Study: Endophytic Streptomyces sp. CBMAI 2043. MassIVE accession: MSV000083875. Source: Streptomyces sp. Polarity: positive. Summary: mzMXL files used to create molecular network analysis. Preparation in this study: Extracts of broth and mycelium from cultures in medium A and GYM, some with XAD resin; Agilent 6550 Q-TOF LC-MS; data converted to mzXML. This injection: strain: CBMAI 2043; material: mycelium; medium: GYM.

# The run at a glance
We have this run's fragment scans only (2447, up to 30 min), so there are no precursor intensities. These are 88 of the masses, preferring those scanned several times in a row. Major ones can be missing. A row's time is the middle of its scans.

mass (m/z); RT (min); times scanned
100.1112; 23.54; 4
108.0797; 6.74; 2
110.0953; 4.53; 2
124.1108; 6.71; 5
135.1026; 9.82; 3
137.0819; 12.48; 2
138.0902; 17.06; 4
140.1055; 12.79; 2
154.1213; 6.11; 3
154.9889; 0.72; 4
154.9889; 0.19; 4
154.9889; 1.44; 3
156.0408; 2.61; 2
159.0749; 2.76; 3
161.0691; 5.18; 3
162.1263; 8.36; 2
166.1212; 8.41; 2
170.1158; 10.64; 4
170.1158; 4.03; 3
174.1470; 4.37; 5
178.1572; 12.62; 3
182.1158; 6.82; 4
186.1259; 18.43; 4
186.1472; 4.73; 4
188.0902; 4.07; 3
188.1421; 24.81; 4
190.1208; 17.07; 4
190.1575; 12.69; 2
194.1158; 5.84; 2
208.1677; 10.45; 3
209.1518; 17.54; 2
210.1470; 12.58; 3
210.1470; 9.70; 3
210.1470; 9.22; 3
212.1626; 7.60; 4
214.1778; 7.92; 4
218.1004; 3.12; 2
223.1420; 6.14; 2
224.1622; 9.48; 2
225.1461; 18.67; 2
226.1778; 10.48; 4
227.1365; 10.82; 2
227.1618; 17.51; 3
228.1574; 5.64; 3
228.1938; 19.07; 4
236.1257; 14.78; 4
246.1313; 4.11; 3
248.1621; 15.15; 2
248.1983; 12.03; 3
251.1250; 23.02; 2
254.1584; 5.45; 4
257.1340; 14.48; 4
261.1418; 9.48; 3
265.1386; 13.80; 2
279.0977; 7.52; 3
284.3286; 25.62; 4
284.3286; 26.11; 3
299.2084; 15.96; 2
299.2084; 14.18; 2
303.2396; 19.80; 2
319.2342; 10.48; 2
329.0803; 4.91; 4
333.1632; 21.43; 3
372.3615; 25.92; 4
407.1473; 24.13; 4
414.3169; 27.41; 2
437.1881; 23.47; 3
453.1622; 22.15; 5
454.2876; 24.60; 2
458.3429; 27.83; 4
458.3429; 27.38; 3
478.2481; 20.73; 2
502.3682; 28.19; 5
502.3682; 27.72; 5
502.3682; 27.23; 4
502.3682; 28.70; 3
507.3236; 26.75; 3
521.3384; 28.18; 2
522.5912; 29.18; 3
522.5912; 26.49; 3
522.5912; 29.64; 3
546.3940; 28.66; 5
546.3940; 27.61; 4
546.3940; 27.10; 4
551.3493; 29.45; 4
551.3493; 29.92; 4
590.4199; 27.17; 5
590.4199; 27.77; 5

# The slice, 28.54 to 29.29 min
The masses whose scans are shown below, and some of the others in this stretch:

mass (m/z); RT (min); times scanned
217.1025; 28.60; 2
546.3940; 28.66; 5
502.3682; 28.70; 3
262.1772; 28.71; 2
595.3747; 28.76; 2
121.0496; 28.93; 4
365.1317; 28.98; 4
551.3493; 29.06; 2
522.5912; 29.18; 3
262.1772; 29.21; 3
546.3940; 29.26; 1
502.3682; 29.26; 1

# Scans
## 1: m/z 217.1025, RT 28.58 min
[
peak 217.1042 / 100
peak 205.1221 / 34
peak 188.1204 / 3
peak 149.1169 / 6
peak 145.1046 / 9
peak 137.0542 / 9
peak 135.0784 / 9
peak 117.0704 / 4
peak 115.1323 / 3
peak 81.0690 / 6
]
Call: By mass alone: 149.1169 C7H17O3+. No confident formula. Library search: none.

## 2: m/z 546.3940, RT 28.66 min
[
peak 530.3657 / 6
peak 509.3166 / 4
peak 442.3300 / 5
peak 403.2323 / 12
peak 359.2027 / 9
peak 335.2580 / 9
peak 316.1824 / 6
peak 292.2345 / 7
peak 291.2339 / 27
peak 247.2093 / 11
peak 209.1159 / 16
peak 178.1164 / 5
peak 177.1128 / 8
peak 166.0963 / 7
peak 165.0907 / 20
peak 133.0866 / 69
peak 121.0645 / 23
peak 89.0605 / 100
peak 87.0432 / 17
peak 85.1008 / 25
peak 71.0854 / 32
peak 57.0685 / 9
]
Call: Tentatively CCCCCCCCCc1ccc(OCCOCCOCCOCCOCCOCCOCCO)cc1 or a related isomer (C29H52O8, [M+NH4]+). Class: Benzene and substituted derivatives.
Candidates for C29H52O8 [M+NH4]+, with the chance of each: 0.21 CCCCCCCCCc1ccc(OCCOCCOCCOCCOCCOCCOCCO)cc1; 0.18 CCCCCCC(C)(C)c1ccc(OCCOCCOCCOCCOCCOCCOCCO)cc1; 0.61 something else
Assigned peaks: 442.3300: C28H44NO3+; 403.2323: C20H35O8+; 165.0907: C10H13O2+; 121.0645: C8H9O+; 87.0432: C4H7O2+; 85.1008: C6H13+; 71.0854: C5H11+

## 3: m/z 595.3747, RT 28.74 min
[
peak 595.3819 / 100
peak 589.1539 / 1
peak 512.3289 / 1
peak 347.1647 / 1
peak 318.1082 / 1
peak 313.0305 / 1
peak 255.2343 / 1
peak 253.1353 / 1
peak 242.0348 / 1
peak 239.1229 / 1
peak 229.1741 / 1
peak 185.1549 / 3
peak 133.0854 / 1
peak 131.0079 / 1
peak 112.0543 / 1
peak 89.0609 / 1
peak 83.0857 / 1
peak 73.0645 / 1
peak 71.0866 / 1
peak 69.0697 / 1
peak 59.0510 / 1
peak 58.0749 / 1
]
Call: By mass alone: 83.0857 C6H11+, 69.0697 C5H9+. No confident formula. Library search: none.

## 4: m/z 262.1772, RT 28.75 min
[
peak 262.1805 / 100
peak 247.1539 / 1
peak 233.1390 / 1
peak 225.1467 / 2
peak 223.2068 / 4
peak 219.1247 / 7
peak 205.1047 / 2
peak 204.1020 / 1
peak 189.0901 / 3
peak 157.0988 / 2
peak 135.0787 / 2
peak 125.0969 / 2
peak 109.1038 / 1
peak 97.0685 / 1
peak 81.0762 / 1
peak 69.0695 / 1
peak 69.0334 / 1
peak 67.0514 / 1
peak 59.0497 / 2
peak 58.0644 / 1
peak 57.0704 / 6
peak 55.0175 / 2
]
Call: Tentative composition C16H24NO2+.
Assigned peaks: 262.1805: precursor; 219.1247: C13H17NO2+•; 204.1020: C12H14NO2+ (C4H10 lost); 189.0901: C12H13O2+ (C4H11N lost); 125.0969: C8H13O+; 69.0695: C5H9+; 69.0334: C4H5O+; 59.0497: C3H7O+; 58.0644: C3H8N+; 57.0704: C4H9+; 55.0175: C3H3O+

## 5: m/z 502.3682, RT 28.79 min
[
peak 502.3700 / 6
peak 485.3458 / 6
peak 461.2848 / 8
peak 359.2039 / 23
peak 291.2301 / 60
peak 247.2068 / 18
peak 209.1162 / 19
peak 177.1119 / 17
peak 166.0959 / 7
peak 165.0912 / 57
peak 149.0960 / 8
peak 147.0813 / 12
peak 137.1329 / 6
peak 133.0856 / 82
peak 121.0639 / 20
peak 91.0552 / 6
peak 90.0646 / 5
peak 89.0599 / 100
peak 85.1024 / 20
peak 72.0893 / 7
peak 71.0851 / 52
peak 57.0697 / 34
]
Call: Likely formula C27H48O7 ([M+NH4]+, ion C27H52NO7+). Class: Benzene and substituted derivatives.
Candidates for C27H48O7 [M+NH4]+, with the chance of each: 0.21 CCCCCCC(C)(C)c1ccc(OCCOCCOCCOCCOCCOCCO)cc1; 0.14 CCCCCCCCCc1ccc(OCCOCCOCCOCCOCCOCCO)cc1; 0.65 something else
Assigned peaks: 502.3700: precursor; 485.3458: C27H49O7+ (NH3 lost); 247.2068: C17H27O+; 209.1162: C12H17O3+; 165.0912: C10H13O2+; 149.0960: C10H13O+; 147.0813: C10H11O+; 137.1329: C10H17+; 121.0639: C8H9O+; 91.0552: C7H7+; 71.0851: C5H11+; 57.0697: C4H9+

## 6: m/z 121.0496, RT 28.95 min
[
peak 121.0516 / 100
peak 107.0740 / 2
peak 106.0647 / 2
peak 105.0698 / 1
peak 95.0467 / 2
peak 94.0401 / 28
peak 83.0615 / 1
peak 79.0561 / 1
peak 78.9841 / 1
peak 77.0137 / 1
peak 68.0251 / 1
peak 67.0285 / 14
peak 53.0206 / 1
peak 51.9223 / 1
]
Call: [M+H]+ of C5H4N4, probably Purine, c1ncc2nc[nH]c2n1.
Candidates for C5H4N4 [M+H]+, with the chance of each: 0.82 Purine, c1ncc2nc[nH]c2n1; 0.18 something else
Assigned peaks: 121.0516: precursor; 94.0401: C4H4N3+ (HCN lost); 67.0285: C3H3N2+ (C2H2N2 lost)

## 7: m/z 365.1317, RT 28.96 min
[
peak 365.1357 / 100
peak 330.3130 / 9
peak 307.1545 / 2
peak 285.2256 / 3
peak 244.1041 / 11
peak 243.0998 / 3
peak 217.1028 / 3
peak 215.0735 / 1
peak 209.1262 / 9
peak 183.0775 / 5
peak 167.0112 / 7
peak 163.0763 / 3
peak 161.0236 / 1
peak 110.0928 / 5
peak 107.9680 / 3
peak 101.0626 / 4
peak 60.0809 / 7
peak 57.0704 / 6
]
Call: By mass alone: 60.0809 C3H10N+, 57.0704 C4H9+. No confident formula. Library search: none.

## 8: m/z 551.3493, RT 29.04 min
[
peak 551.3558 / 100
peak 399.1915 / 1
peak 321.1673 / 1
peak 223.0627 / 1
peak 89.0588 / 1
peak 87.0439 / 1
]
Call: Tentative composition C29H52NaO8+. Another ion of the same compound would help confirm this.
Assigned peaks: 551.3558: precursor; 321.1673: C16H26NaO5+; 87.0439: C4H7O2+

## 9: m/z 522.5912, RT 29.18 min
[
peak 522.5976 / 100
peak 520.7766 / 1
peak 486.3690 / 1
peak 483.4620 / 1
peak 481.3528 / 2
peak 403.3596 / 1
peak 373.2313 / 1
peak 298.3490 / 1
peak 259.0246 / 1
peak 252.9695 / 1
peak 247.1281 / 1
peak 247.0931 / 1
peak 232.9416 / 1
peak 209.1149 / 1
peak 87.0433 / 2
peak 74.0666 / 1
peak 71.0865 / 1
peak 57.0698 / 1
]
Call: Tentative composition C36H76N+. A better scan would help confirm this.

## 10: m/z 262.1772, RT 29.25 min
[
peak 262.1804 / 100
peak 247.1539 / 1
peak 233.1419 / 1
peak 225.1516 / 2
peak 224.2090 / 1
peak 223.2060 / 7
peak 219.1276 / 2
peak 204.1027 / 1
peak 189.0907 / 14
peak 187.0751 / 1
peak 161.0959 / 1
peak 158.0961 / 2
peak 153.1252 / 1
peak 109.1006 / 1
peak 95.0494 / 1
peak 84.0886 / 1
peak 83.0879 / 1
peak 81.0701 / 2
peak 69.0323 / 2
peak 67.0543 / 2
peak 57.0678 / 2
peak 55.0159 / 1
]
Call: Tentative composition C16H24NO2+.
Assigned peaks: 262.1804: precursor; 225.1516: C16H19N+•; 204.1027: C12H14NO2+ (C4H10 lost); 189.0907: C12H13O2+ (C4H11N lost); 161.0959: C11H13O+; 158.0961: C11H12N+; 109.1006: C8H13+; 95.0494: C6H7O+; 81.0701: C6H9+; 67.0543: C5H7+

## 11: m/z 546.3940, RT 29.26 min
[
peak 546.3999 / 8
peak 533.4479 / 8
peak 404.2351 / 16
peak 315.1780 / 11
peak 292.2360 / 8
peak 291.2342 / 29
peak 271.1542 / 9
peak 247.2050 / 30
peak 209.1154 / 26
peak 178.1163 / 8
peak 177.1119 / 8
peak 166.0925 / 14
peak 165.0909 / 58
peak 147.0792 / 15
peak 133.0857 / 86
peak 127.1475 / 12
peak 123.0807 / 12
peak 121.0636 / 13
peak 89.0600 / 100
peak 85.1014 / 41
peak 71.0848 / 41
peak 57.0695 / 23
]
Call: Tentatively CCCCCCCCCc1ccc(OCCOCCOCCOCCOCCOCCOCCO)cc1 or a related isomer (C29H52O8, [M+NH4]+).
Candidates for C29H52O8 [M+NH4]+, with the chance of each: 0.21 CCCCCCCCCc1ccc(OCCOCCOCCOCCOCCOCCOCCO)cc1; 0.18 CCCCCCC(C)(C)c1ccc(OCCOCCOCCOCCOCCOCCOCCO)cc1; 0.61 something else
Assigned peaks: 546.3999: precursor; 271.1542: C14H23O5+; 247.2050: C17H27O+; 165.0909: C10H13O2+; 127.1475: C9H19+; 123.0807: C8H11O+; 85.1014: C6H13+; 71.0848: C5H11+; 57.0695: C4H9+

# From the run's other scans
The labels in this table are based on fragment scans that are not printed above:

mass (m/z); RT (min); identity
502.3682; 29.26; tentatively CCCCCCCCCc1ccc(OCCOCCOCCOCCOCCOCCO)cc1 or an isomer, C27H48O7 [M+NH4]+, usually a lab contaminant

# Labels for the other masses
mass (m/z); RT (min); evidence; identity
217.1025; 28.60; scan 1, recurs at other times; unlabelled (perhaps background, or a peak's tail)
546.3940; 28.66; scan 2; tentatively CCCCCCCCCc1ccc(OCCOCCOCCOCCOCCOCCOCCO)cc1 or an isomer, C29H52O8 [M+NH4]+, usually a lab contaminant
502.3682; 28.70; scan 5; probably C27H48O7 [M+NH4]+, in a PEG-type series, so probably a contaminant
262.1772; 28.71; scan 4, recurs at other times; tentatively C16H24NO2+ (perhaps background, or a peak's tail)
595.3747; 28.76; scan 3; unlabelled
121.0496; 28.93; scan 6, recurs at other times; likely Purine, C5H4N4 [M+H]+ (perhaps background, or a peak's tail)
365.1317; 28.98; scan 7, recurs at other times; unlabelled (perhaps background, or a peak's tail)
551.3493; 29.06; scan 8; tentatively C29H52NaO8+
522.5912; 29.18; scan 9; tentatively C36H76N+
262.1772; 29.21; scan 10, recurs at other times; tentatively C16H24NO2+ (perhaps background, or a peak's tail)
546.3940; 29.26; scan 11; tentatively CCCCCCCCCc1ccc(OCCOCCOCCOCCOCCOCCOCCO)cc1 or an isomer, C29H52O8 [M+NH4]+, usually a lab contaminant